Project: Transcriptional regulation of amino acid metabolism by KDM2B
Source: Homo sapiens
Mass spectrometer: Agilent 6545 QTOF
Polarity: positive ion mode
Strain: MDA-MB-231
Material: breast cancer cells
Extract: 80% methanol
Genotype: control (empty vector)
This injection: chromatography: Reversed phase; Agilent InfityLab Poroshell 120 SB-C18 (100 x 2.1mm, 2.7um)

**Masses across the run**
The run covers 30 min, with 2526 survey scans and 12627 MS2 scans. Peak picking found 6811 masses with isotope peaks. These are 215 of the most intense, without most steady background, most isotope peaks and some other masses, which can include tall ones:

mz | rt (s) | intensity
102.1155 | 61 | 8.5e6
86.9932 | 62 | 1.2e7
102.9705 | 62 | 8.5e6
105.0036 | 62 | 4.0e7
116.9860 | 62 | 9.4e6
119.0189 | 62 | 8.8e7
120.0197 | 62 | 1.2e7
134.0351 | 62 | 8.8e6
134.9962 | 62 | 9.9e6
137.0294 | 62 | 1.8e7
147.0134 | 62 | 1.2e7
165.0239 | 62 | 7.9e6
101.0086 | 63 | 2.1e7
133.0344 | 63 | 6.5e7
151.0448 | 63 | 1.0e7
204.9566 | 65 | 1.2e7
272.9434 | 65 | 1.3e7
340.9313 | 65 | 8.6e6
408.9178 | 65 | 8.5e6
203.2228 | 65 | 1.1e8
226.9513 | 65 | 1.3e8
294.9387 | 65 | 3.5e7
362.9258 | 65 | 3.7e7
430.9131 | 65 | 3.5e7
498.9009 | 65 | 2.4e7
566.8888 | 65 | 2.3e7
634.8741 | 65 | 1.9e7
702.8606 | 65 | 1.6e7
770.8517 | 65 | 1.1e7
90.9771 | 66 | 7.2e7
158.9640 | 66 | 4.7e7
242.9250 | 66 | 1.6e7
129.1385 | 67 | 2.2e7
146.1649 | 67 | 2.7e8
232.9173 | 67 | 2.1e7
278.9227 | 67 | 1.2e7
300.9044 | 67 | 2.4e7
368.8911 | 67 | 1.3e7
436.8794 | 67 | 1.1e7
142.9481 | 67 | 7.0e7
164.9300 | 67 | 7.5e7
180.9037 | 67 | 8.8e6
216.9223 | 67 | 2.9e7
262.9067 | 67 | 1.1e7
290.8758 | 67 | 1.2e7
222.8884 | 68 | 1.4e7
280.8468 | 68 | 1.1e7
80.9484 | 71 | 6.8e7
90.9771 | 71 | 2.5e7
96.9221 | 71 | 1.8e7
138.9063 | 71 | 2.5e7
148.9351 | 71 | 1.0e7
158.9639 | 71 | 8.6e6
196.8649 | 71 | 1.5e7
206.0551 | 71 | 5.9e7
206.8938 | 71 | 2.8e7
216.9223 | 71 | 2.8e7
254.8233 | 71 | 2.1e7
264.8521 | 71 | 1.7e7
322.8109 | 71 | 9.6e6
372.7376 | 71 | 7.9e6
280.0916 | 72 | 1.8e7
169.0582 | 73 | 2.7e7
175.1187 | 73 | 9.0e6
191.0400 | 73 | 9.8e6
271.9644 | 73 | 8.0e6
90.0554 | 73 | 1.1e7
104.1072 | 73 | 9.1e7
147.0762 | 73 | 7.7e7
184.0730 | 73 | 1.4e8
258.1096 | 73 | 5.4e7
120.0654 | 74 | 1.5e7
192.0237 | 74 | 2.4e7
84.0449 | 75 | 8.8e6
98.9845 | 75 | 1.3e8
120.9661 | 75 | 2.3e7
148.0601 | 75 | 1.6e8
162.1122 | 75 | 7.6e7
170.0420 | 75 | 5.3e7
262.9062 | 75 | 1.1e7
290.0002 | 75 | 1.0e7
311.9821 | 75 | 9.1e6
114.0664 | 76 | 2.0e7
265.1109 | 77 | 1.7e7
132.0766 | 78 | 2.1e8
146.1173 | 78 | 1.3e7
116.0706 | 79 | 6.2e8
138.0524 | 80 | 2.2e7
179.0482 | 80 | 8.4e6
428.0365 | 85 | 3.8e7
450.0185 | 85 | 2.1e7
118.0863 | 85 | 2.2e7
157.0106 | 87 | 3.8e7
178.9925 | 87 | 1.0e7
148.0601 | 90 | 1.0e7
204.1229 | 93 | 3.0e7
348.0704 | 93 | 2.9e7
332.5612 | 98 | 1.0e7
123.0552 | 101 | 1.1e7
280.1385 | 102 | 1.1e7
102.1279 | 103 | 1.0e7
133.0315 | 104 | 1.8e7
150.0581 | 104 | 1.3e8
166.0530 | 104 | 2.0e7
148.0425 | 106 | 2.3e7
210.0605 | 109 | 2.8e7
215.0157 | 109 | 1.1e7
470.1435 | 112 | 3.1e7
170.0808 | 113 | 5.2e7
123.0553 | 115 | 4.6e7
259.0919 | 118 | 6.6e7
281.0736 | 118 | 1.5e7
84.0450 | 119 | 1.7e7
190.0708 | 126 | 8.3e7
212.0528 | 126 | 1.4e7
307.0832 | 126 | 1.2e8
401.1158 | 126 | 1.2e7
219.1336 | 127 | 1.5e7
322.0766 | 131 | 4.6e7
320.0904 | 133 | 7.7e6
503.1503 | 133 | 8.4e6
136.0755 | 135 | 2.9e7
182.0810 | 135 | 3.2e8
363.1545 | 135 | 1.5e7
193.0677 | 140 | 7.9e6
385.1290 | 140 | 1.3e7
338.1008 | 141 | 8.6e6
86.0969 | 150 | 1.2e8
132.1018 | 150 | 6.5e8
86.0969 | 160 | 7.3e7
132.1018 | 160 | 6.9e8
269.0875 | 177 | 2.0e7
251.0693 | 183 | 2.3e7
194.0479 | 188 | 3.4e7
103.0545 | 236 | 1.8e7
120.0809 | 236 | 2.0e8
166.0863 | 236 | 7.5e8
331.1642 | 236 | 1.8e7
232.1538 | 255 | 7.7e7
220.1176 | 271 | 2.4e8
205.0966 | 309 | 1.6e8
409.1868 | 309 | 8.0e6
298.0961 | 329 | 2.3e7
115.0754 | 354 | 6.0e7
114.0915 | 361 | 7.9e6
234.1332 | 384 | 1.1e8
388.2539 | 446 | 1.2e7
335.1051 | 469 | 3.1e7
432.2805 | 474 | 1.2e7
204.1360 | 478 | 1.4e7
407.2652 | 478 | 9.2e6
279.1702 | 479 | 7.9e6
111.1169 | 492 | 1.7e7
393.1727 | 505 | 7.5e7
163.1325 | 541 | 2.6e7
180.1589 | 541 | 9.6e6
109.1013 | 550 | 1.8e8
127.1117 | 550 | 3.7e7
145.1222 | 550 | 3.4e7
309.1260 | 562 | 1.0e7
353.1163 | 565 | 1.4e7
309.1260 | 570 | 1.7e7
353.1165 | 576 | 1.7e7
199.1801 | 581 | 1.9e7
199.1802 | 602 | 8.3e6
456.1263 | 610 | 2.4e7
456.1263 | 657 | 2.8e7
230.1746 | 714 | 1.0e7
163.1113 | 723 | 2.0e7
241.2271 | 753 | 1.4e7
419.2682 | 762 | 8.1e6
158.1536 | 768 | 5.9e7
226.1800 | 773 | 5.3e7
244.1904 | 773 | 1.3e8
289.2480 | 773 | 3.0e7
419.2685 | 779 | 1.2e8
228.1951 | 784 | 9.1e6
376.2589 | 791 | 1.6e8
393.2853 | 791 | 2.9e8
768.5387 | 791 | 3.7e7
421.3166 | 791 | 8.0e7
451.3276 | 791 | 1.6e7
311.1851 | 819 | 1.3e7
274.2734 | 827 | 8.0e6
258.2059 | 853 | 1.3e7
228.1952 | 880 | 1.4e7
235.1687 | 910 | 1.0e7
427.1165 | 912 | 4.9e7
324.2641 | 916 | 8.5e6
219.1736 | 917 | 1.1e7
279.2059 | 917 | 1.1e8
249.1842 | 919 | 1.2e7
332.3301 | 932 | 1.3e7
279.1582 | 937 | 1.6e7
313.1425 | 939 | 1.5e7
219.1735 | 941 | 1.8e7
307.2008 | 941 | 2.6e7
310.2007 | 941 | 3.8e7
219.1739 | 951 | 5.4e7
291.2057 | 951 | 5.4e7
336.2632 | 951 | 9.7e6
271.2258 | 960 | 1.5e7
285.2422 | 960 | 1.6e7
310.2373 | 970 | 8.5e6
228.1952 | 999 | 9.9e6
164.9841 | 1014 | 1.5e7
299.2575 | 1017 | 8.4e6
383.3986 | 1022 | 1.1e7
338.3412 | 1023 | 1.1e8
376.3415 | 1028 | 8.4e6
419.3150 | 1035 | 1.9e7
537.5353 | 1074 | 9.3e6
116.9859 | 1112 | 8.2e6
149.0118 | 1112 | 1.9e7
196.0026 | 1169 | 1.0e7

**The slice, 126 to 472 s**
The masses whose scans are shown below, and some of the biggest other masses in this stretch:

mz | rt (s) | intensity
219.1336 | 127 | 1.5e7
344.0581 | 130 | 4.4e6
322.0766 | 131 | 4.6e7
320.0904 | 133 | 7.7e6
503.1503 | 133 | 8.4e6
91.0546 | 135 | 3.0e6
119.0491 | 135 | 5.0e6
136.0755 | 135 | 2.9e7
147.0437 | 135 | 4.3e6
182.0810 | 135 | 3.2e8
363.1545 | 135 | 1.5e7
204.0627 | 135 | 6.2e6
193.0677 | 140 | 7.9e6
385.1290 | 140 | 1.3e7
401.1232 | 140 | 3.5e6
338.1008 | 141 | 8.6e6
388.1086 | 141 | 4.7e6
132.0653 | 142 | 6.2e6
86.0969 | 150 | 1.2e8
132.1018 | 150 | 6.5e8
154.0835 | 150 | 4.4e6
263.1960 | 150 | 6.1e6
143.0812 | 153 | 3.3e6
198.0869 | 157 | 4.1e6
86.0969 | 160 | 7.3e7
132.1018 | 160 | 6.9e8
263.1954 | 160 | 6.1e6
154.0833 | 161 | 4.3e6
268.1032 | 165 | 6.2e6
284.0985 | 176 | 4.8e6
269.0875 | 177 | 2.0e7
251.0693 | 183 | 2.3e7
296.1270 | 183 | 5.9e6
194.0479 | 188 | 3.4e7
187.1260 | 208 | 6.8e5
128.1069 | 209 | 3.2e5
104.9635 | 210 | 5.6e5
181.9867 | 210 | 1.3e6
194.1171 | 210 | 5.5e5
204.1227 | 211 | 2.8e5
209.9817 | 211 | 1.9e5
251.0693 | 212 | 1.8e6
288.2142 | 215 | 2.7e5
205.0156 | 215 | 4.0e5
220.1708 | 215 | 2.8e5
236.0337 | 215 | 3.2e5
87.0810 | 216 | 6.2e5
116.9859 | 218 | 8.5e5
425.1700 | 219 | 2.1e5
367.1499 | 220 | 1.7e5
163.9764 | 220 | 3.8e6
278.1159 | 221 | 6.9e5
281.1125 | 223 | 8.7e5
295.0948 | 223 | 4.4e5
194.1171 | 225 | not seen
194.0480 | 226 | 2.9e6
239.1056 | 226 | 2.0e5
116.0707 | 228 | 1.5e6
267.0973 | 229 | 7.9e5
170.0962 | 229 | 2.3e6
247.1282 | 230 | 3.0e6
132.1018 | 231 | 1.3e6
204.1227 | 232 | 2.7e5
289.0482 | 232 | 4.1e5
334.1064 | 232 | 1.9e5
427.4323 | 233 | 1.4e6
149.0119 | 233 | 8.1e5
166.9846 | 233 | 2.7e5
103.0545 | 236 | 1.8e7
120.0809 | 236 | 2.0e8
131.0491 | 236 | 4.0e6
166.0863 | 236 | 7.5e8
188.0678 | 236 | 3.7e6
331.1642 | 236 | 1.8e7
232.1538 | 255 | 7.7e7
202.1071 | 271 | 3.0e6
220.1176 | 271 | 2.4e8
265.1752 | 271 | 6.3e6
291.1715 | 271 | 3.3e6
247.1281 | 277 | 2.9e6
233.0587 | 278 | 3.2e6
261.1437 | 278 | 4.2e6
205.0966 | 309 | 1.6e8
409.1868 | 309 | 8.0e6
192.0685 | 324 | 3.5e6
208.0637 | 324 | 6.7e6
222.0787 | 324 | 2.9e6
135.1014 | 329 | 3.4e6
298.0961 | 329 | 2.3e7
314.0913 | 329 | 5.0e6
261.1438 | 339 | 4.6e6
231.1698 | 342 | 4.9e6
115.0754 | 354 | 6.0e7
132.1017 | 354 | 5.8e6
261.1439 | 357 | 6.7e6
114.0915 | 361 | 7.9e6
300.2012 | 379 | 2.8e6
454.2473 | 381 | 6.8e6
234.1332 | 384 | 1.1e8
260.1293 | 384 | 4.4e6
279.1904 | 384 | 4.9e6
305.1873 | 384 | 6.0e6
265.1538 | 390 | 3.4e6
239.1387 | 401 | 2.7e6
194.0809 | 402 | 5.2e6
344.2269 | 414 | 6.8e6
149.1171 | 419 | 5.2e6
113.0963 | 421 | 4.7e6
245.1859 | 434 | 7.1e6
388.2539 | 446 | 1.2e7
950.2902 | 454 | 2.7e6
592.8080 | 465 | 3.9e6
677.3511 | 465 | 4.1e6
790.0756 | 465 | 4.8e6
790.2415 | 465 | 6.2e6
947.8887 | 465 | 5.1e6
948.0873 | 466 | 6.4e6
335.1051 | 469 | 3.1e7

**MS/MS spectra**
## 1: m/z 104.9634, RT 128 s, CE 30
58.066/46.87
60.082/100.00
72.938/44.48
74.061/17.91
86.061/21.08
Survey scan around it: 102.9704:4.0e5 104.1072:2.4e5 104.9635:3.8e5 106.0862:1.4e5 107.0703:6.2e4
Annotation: Probably not a sample metabolite as such: iron adduct ion, FeCH5O2+. This scan alone may not settle the call. (p = 0.95)

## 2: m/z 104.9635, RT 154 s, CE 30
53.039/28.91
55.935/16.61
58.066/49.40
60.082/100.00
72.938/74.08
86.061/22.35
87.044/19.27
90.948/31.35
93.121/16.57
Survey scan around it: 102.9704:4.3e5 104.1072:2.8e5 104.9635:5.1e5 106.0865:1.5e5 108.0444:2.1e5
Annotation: Probably not a sample metabolite as such: iron adduct ion, FeCH5O2+. (p = 0.97)

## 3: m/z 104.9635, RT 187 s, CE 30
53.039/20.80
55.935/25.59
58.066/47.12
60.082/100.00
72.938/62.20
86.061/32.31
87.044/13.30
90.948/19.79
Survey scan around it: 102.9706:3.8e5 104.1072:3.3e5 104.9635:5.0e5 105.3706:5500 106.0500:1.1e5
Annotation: Probably not a sample metabolite as such: iron adduct ion, FeCH5O2+. (p = 0.97)

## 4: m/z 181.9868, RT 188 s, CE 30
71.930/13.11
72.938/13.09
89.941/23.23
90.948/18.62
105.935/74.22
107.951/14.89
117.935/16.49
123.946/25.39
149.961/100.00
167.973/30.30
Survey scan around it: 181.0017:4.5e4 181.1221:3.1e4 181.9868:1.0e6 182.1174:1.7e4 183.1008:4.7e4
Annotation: Reads as inorganic or metal-containing ion. (p = 0.80)

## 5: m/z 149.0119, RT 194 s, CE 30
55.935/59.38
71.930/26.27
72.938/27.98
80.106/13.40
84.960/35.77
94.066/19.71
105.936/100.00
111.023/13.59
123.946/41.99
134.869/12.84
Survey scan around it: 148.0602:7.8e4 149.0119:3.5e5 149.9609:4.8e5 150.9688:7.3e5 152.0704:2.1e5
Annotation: Reads as inorganic or metal-containing ion. (p = 0.80)

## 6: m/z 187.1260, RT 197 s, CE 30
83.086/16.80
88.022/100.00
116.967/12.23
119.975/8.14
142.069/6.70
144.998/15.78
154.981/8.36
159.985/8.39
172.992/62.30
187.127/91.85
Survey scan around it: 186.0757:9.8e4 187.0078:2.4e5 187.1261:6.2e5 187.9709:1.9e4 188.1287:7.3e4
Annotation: C9H19N2S+; most likely C9H18N2S as [M+H]+. No structure assigned. (p = 0.75).
Possible structures for C9H18N2S [M+H]+ (probability):
  3-cyclohexyl-1,1-dimethylthiourea, CN(C)C(=S)NC1CCCCC1: 0.36
  other: 0.64
Annotated peaks:
  83.086 = C6H11+
  88.022 = C3H6NS+
  142.069 = C7H12NS+
  187.127 = precursor

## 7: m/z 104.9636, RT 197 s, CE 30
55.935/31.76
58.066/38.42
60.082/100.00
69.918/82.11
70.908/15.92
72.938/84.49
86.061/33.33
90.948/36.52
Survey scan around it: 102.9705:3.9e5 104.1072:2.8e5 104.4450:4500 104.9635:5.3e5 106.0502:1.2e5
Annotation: Probably not a sample metabolite as such: iron adduct ion, FeCH5O2+. (p = 0.97)

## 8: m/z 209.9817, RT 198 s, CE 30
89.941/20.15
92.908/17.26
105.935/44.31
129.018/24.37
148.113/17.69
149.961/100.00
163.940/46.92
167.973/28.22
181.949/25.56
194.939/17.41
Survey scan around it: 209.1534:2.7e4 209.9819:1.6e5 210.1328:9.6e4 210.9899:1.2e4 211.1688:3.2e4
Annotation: Reads as inorganic or metal-containing ion. (p = 0.80)

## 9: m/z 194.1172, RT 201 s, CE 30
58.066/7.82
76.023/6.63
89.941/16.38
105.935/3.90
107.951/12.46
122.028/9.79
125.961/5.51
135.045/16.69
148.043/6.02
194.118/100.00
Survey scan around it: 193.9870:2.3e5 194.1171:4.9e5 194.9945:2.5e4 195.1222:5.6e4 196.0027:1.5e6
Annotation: Tentative composition C11H16NO2+.

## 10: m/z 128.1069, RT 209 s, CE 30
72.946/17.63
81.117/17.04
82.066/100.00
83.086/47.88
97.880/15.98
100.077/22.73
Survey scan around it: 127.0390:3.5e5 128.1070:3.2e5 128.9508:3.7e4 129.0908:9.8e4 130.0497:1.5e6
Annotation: C7H14NO+; most likely C7H13NO as [M+H]+. No structure assigned. This scan alone may not settle the call. (p = 0.80).
Possible structures for C7H13NO [M+H]+ (probability):
  N-Cyclohexylformamide, O=CNC1CCCCC1: 0.10
  other: 0.90
Annotated peaks:
  82.066 = C5H8N+
  83.086 = C6H11+
  100.077 = C5H10NO+

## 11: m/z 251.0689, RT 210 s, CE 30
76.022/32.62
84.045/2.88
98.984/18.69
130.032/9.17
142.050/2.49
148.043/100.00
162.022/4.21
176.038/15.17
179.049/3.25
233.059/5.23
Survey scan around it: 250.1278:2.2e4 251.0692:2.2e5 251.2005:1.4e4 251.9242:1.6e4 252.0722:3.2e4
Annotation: C8H15N2O5S+; most likely C8H14N2O5S as [M+H]+. No structure assigned. (p = 1.00). Likely class: Carboxylic acids and derivatives.
Possible structures for C8H14N2O5S [M+H]+ (probability):
  CC(O)C(=O)NC(CS)C(=O)NCC(=O)O (in silico): 0.21
  other: 0.79
Annotated peaks:
  76.022 = C2H6NS+
  130.032 = C5H8NOS+
  148.043 = C5H10NO2S+
  162.022 = C5H8NO3S+
  176.038 = C6H10NO3S+
  233.059 = C8H13N2O4S+

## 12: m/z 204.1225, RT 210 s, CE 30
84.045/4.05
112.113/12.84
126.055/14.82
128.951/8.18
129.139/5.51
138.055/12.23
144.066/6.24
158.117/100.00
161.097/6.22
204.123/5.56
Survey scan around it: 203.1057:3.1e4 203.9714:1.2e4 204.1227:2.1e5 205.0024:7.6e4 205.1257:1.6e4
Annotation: Composition C9H18NO4+; not identified further. This scan alone may not settle the call.

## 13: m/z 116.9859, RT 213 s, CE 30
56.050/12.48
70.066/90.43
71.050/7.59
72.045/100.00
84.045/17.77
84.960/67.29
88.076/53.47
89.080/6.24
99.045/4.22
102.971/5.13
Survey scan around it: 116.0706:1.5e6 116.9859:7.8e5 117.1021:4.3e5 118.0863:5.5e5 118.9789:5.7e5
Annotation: Mass differences fit CH4O to 84.960.

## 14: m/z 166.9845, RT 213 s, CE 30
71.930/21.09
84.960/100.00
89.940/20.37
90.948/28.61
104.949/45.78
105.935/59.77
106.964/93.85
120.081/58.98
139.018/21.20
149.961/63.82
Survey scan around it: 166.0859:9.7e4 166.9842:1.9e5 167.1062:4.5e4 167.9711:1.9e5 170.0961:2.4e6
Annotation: Reads as inorganic or metal-containing ion. (p = 0.80)

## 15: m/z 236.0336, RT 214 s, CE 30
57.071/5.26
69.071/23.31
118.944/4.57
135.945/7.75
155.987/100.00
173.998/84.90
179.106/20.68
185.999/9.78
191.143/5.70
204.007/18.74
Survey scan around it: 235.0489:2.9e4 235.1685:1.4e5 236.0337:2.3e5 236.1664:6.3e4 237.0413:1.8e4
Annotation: Probably not a sample metabolite as such: iron adduct ion, FeC8H15NO2Na+. (p = 0.57)

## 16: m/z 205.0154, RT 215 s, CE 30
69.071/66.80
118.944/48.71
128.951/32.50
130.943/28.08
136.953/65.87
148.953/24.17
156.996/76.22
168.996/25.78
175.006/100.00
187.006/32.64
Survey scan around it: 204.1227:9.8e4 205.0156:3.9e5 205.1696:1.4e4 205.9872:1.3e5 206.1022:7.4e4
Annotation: Probably not a sample metabolite as such: iron adduct ion, FeC6H13O4+. (p = 0.95)

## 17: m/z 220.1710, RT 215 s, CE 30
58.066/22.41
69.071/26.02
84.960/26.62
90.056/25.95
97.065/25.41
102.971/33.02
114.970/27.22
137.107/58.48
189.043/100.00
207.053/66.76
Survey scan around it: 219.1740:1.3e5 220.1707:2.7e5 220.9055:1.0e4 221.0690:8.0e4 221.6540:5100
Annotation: Fragments with one fitting formula: 97.065 C6H9O+, 69.071 C5H9+, 58.066 C3H8N+.

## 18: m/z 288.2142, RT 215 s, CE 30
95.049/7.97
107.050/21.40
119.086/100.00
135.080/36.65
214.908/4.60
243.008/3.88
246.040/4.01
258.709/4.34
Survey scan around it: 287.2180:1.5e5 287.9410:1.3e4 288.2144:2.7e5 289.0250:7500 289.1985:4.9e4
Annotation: No annotation.

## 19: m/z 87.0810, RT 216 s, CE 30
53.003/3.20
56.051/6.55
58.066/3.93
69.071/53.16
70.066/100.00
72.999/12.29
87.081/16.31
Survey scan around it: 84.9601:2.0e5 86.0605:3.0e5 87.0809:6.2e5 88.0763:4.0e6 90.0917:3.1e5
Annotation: Mass differences fit H2O to 69.071. Fragments with one fitting formula: 69.071 C5H9+.

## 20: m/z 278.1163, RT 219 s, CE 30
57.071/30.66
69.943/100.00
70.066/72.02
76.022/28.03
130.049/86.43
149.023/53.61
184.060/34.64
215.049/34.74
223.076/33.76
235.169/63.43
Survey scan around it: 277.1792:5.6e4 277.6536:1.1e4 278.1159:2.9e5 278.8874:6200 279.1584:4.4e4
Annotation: Not annotated.

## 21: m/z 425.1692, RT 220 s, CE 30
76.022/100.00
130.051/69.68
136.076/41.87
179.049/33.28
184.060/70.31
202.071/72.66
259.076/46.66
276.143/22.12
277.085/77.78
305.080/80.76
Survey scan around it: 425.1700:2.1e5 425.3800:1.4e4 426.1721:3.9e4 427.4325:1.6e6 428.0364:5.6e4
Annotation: Fragments with one fitting formula: 136.076 C8H10NO+, 130.051 C5H8NO3+. Commonly read as 136.076 (tyrosine immonium), though other structures fit.

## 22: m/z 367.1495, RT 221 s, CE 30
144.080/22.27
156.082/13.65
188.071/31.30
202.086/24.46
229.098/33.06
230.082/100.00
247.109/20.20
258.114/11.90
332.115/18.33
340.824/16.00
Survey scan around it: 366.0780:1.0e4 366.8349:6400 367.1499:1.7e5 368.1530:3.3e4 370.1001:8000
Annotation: [M+H]+ of C17H22N2O7; best candidate, uncertain: Tryptophan 2-C-mannoside, NC(Cc1c(C2OC(CO)C(O)C(O)C2O)[nH]c2ccccc12)C(=O)O. (p = 0.60).
Possible structures for C17H22N2O7 [M+H]+ (probability):
  Tryptophan 2-C-mannoside, NC(Cc1c(C2OC(CO)C(O)C(O)C2O)[nH]c2ccccc12)C(=O)O: 0.60
  O=C(O)C1Cc2c([nH]c3ccccc23)C(C(O)C(O)C(O)C(O)CO)N1: 0.14
  1-beta-D-Glucopyranosyl-L-tryptophan, NC(Cc1cn(C2OC(CO)C(O)C(O)C2O)c2ccccc12)C(=O)O: 0.04
  other: 0.22
Annotated peaks:
  144.080 = C10H10N+
  156.082 = C11H10N+
  188.071 = C11H10NO2+
  202.086 = C12H12NO2+
  229.098 = C13H13N2O2+
  230.082 = C13H12NO3+
  247.109 = C13H15N2O3+
  258.114 = C15H16NO3+
  332.115 = C17H18NO6+

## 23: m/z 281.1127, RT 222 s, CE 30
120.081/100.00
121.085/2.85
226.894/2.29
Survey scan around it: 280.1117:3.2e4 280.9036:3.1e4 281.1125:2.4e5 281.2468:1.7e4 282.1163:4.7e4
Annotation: Likely H-phe-asp-oh, NC(Cc1ccccc1)C(=O)NC(CC(=O)O)C(=O)O or a close isomer (C13H16N2O5, [M+H]+). (p = 0.75). Likely class: Carboxylic acids and derivatives.
Annotated peaks:
  120.081 = C8H10N+

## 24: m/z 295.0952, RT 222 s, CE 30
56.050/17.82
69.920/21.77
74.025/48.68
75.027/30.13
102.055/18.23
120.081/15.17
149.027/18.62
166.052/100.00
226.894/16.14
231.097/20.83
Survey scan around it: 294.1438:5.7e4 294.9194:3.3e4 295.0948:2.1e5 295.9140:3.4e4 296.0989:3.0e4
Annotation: Composition C10H19N2O6S+; not identified further. (p = 0.95). Likely class: Carboxylic acids and derivatives. This scan alone may not settle the call.
Annotated peaks:
  56.050 = C3H6N+
  74.025 = C2H4NO2+
  75.027 = C3H7S+
  102.055 = C4H8NO2+
  120.081 = C8H10N+
  149.027 = C5H9O3S+

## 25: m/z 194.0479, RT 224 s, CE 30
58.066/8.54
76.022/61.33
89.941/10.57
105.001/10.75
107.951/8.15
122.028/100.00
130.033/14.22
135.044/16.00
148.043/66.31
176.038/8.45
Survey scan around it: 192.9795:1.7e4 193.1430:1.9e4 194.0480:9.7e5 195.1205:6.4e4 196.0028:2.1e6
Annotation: Level 3: related to the [M+H]+ ion of a known compound, CCC(=O)NC(CS)C(=O)O, with +O (+15.9949 Da). So [M+H]+ of C6H11NO4S. The scaffold is a hypothesis.
Annotated peaks:
  76.022 = C2H6NS+
  105.001 = C3H5O2S+
  122.028 = C3H8NO2S+
  148.043 = C5H10NO2S+
  176.038 = C6H10NO3S+

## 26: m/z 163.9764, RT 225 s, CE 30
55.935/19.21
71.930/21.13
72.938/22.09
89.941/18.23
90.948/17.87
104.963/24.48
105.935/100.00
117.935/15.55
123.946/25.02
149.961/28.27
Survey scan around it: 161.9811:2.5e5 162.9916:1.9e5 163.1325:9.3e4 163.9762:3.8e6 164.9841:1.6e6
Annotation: Reads as inorganic or metal-containing ion. (p = 0.80)

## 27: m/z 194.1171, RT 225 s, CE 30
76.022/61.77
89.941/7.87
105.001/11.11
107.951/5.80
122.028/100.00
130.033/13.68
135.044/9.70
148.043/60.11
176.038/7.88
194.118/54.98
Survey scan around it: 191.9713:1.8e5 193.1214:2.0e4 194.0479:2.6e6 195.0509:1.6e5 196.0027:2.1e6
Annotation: Composition C11H16NO2+; not identified further. This scan alone may not settle the call. Some main peaks are unassigned, so the spectrum may be mixed.

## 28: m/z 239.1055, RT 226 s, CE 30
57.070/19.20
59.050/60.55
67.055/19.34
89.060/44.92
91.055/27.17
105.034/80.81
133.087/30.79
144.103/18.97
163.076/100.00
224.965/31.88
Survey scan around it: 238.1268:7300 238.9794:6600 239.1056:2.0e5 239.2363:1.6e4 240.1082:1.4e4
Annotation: Tentative composition C16H15O2+. (p = 0.68).
Annotated peaks:
  57.070 = C4H9+
  59.050 = C3H7O+
  67.055 = C5H7+
  91.055 = C7H7+
  105.034 = C7H5O+
  163.076 = C10H11O2+

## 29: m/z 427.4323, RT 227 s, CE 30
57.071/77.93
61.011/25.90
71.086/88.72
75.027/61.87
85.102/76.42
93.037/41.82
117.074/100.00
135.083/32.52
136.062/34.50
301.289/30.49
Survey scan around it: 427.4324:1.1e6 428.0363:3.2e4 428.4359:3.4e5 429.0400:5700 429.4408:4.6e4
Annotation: Fragments with one fitting formula: 136.062 C5H6N5+, 85.102 C6H13+, 71.086 C5H11+. Commonly read as 136.062 (protonated adenine), though other structures fit.

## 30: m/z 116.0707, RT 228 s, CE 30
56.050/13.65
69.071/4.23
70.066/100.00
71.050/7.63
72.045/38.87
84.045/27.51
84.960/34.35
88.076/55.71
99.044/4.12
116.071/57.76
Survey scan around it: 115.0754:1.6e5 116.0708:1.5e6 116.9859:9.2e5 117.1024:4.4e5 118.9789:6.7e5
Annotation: C5H10NO2+; most likely C5H9NO2 as [M+H]+. No structure assigned. (p = 0.77).
Annotated peaks:
  56.050 = C3H6N+
  70.066 = C4H8N+
  71.050 = C4H7O+
  72.045 = C3H6NO+
  84.045 = C4H6NO+
  88.076 = C4H10NO+
  99.044 = C5H7O2+
  116.071 = precursor

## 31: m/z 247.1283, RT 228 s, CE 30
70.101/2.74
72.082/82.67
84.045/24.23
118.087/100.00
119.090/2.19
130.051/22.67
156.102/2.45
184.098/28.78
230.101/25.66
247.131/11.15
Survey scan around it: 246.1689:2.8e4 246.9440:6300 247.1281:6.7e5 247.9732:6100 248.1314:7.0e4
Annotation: Likely gamma-glutamylvaline, CC(C)C(NC(=O)CCC(N)C(=O)O)C(=O)O (C10H18N2O5, [M+H]+). (p = 0.70). Likely class: Carboxylic acids and derivatives.
Possible structures for C10H18N2O5 [M+H]+ (probability):
  gamma-glutamylvaline, CC(C)C(NC(=O)CCC(N)C(=O)O)C(=O)O: 0.70
  2-amino-5-[[(1S)-1-carboxybutyl]amino]-5-oxopentanoic acid, CCCC(NC(=O)CCC(N)C(=O)O)C(=O)O: 0.04
  other: 0.26
Annotated peaks:
  72.082 = C4H10N+ valine immonium
  84.045 = C4H6NO+
  118.087 = C5H12NO2+ from *NC(C(=O)O)C(C)C
  130.051 = C5H8NO3+ from *C(=O)CCC(N)C(=O)O
  184.098 = C9H14NO3+
  247.131 = precursor

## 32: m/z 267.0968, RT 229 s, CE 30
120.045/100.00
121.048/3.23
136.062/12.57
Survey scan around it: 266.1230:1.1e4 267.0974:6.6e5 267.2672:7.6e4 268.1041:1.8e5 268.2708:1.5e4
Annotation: Likely Aminobenzoyl-glutamate, Nc1ccc(C(=O)NC(CCC(=O)O)C(=O)O)cc1 (C12H14N2O5, [M+H]+). (p = 0.80). Likely class: Carboxylic acids and derivatives.
Possible structures for C12H14N2O5 [M+H]+ (probability):
  Aminobenzoyl-glutamate, Nc1ccc(C(=O)NC(CCC(=O)O)C(=O)O)cc1: 0.80
  other: 0.20
Annotated peaks:
  120.045 = C7H6NO+ from *C(=O)c1ccc(N)cc1

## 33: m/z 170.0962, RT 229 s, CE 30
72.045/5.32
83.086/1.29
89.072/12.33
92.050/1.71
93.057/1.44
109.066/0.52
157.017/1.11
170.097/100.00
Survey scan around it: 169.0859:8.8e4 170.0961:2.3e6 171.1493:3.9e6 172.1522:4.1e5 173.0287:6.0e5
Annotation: Composition C12H12N+; not identified further.

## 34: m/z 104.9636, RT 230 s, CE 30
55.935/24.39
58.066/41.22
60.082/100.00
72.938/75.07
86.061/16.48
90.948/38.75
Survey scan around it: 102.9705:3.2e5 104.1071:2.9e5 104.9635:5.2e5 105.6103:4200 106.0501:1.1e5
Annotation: Probably not a sample metabolite as such: iron adduct ion, FeCH5O2+. (p = 0.97)

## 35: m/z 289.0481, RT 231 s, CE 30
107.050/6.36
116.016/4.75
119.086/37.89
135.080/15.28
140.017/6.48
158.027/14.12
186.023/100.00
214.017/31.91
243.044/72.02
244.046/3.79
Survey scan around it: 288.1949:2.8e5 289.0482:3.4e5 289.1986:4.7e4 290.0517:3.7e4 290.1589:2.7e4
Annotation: Composition C10H13N2O6S+; not identified further. (p = 0.99). Likely class: Carboxylic acids and derivatives.
Annotated peaks:
  107.050 = C7H7O+
  116.016 = C4H6NOS+
  119.086 = C9H11+
  135.080 = C9H11O+
  140.017 = C6H6NOS+
  158.027 = C6H8NO2S+
  186.023 = C7H8NO3S+
  214.017 = C8H8NO4S+
  243.044 = C9H11N2O4S+

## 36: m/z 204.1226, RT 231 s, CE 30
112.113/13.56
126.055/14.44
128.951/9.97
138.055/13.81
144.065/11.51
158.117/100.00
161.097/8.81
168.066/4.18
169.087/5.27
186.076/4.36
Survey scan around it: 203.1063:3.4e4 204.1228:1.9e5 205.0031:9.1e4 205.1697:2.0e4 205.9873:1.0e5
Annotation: Composition C9H18NO4+; not identified further. This scan alone may not settle the call.

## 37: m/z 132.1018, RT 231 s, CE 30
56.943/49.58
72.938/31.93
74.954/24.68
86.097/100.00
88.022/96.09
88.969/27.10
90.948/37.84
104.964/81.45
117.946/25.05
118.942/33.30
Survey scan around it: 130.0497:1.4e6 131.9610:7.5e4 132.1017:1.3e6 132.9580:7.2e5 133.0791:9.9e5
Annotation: Composition C6H14NO2+; not identified further. Some main peaks are unassigned, so the spectrum may be mixed.

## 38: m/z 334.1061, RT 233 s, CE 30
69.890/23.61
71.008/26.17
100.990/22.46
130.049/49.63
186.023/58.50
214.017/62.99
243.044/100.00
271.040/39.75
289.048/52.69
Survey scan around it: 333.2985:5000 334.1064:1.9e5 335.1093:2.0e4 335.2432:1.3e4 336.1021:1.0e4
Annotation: Mass differences fit C3H9NO2 to 243.044. Tentative formulas, best first: C12H20N3O6S+ 0.24.

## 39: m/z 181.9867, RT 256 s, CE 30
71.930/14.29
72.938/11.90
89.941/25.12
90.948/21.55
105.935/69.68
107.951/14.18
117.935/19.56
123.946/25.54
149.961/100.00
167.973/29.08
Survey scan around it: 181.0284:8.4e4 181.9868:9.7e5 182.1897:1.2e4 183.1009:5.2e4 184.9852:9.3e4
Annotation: Reads as inorganic or metal-containing ion. (p = 0.80)

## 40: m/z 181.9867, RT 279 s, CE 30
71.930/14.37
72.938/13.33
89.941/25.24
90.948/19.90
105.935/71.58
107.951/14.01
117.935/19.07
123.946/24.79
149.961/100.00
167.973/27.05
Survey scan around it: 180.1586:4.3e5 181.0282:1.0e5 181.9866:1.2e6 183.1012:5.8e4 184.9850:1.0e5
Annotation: Reads as inorganic or metal-containing ion. (p = 0.80)

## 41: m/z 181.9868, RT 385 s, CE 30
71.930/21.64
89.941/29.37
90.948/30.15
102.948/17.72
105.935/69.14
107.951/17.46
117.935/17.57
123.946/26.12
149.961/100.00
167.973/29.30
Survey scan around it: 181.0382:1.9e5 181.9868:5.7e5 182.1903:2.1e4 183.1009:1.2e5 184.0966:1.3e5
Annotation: Reads as inorganic or metal-containing ion. (p = 0.80)

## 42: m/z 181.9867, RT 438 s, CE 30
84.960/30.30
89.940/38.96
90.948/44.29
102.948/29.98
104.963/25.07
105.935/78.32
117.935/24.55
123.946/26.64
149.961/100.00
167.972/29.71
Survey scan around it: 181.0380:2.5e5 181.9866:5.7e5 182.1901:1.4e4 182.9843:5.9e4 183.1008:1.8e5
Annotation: Reads as inorganic or metal-containing ion. (p = 0.80)

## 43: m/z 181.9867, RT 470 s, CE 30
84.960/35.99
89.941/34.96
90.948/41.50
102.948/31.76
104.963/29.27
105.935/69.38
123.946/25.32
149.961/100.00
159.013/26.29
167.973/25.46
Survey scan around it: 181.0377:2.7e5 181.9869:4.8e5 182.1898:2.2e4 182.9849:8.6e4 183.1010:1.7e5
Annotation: Reads as inorganic or metal-containing ion. (p = 0.80)

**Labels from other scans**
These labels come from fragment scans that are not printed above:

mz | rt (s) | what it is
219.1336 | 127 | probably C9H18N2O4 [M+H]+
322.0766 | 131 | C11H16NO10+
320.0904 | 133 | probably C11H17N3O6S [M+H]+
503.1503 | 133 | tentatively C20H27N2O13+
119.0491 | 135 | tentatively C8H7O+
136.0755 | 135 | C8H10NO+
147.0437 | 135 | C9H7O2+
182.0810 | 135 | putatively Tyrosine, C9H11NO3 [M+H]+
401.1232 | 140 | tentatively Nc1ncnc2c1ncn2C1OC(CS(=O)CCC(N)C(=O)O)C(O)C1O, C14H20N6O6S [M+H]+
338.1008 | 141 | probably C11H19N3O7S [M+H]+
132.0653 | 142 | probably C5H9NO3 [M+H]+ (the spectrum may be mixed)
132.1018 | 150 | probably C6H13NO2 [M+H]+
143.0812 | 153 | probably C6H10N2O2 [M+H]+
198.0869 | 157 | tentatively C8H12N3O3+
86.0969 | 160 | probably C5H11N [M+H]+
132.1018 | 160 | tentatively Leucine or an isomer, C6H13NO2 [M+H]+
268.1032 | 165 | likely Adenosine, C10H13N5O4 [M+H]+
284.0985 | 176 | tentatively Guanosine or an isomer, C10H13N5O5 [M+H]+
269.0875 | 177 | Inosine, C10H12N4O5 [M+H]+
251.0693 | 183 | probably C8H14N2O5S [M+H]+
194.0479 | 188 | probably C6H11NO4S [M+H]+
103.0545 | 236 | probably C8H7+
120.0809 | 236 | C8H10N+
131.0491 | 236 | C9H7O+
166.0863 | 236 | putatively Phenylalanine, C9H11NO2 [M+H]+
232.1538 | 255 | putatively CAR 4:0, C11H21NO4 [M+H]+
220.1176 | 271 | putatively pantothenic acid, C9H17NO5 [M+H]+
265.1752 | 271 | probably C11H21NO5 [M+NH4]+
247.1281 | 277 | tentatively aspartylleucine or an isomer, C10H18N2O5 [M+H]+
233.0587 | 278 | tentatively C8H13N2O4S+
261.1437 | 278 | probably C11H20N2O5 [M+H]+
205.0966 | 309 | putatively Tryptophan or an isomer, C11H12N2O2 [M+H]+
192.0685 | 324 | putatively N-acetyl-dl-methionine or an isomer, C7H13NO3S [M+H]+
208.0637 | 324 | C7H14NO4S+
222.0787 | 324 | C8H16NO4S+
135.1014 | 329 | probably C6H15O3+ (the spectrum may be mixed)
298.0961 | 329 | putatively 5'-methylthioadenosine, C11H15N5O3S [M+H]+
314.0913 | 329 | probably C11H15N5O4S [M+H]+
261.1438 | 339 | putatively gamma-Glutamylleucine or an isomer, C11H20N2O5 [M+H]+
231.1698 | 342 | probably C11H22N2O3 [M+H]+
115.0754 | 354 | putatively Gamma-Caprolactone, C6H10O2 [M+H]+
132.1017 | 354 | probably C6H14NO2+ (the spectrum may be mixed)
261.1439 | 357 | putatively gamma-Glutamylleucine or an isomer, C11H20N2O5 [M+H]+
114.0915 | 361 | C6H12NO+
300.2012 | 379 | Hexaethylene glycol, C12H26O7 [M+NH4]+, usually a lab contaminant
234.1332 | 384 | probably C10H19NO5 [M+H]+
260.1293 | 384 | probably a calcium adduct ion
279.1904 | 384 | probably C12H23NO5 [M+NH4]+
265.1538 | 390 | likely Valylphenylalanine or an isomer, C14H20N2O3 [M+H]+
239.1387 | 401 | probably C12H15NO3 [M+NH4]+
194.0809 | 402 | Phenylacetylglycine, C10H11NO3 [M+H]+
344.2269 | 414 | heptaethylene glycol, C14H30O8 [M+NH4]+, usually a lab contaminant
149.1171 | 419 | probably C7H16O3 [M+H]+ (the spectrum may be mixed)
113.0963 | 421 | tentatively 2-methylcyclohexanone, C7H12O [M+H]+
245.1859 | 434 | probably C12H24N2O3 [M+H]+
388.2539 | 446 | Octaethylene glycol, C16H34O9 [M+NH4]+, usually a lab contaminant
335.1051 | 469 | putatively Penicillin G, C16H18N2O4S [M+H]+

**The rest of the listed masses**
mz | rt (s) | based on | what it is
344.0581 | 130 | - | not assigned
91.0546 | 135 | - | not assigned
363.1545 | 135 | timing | probably [2M+H]+ of the molecule that gives 182.0810 (putatively Tyrosine)
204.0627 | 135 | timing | probably [M+Na]+ of the molecule that gives 182.0810 (putatively Tyrosine)
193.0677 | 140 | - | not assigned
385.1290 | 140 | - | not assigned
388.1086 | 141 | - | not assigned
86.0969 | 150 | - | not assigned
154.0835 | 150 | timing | probably [M+Na]+ of the molecule that gives 132.1018 (C6H13NO2)
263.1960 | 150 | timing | probably [2M+H]+ of the molecule that gives 132.1018 (C6H13NO2)
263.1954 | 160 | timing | probably [2M+H]+ of the molecule that gives 132.1018 (tentatively Leucine or an isomer)
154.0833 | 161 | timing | probably [M+Na]+ of the molecule that gives 132.1018 (tentatively Leucine or an isomer)
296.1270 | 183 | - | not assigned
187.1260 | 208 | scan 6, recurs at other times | probably C9H18N2S [M+H]+ (perhaps background, or a peak's tail)
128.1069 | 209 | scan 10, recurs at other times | probably C7H13NO [M+H]+ (perhaps background, or a peak's tail)
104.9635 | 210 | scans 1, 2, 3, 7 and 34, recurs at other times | probably an iron adduct ion (perhaps background, or a peak's tail)
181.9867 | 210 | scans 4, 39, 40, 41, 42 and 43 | probably an inorganic or metal-containing ion
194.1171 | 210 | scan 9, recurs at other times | tentatively C11H16NO2+ (perhaps background, or a peak's tail)
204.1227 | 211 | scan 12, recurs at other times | probably C9H18NO4+ (perhaps background, or a peak's tail)
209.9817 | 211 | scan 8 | probably an inorganic or metal-containing ion
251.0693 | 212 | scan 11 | probably C8H14N2O5S [M+H]+
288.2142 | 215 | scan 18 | not assigned
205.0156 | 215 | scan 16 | probably an iron adduct ion
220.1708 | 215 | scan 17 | not assigned
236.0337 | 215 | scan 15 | probably an iron adduct ion
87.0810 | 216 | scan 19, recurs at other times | not assigned (perhaps background, or a peak's tail)
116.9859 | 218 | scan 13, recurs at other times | not assigned (perhaps background, or a peak's tail)
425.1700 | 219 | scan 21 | not assigned
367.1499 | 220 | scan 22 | tentatively Tryptophan 2-C-mannoside, C17H22N2O7 [M+H]+
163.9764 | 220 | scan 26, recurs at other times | probably an inorganic or metal-containing ion (perhaps background, or a peak's tail)
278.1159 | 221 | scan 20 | not assigned
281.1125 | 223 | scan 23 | likely H-phe-asp-oh or an isomer, C13H16N2O5 [M+H]+
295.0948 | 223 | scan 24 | probably C10H19N2O6S+
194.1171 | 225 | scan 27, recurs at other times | probably C11H16NO2+ (the spectrum may be mixed) (not in the survey scan, so doubtful) (perhaps background, or a peak's tail)
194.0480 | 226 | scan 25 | probably C6H11NO4S [M+H]+
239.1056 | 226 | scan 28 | tentatively C16H15O2+
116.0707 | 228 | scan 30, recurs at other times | probably C5H9NO2 [M+H]+ (perhaps background, or a peak's tail)
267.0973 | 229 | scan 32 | likely Aminobenzoyl-glutamate, C12H14N2O5 [M+H]+
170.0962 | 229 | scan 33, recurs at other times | probably C12H12N+ (perhaps background, or a peak's tail)
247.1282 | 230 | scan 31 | likely gamma-glutamylvaline, C10H18N2O5 [M+H]+
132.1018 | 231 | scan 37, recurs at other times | probably C6H14NO2+ (the spectrum may be mixed) (perhaps background, or a peak's tail)
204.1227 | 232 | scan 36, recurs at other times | probably C9H18NO4+ (perhaps background, or a peak's tail)
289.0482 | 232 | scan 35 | C10H13N2O6S+
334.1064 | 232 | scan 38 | not assigned
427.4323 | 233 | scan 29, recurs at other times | not assigned (perhaps background, or a peak's tail)
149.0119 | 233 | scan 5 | probably an inorganic or metal-containing ion
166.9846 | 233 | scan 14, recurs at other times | probably an inorganic or metal-containing ion (perhaps background, or a peak's tail)
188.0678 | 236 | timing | probably [M+Na]+ of the molecule that gives 166.0863 (putatively Phenylalanine)
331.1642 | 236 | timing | probably [2M+H]+ of the molecule that gives 166.0863 (putatively Phenylalanine)
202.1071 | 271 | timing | probably [M+H-H2O]+ of the molecule that gives 220.1176 (putatively pantothenic acid)
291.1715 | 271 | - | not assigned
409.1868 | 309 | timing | probably [2M+H]+ of the molecule that gives 205.0966 (putatively Tryptophan or an isomer)
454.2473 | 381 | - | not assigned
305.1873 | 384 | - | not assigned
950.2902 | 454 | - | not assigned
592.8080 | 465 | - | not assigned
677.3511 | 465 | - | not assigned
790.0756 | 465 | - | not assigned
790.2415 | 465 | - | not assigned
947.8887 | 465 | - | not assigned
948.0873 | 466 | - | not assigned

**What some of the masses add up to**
- At 135 s, 3 masses probably come from one molecule, putatively Tyrosine (C9H11NO3): 182.0810 [M+H]+, 204.0627 [M+Na]+ and 363.1545 [2M+H]+.
- At 150 s, 3 masses probably come from one molecule, C6H13NO2: 132.1018 [M+H]+, 154.0835 [M+Na]+ and 263.1960 [2M+H]+.
- At 160 s, 3 masses probably come from one molecule, tentatively Leucine or an isomer (C6H13NO2): 132.1018 [M+H]+, 154.0833 [M+Na]+ and 263.1954 [2M+H]+.
- At 236 s, 3 masses probably come from one molecule, putatively Phenylalanine (C9H11NO2): 166.0863 [M+H]+, 188.0678 [M+Na]+ and 331.1642 [2M+H]+.
- At 271 s, 2 masses probably come from one molecule, putatively pantothenic acid (C9H17NO5): 220.1176 [M+H]+ and 202.1071 [M+H-H2O]+.
- At 309 s, 2 masses probably come from one molecule, putatively Tryptophan or an isomer (C11H12N2O2): 205.0966 [M+H]+ and 409.1868 [2M+H]+.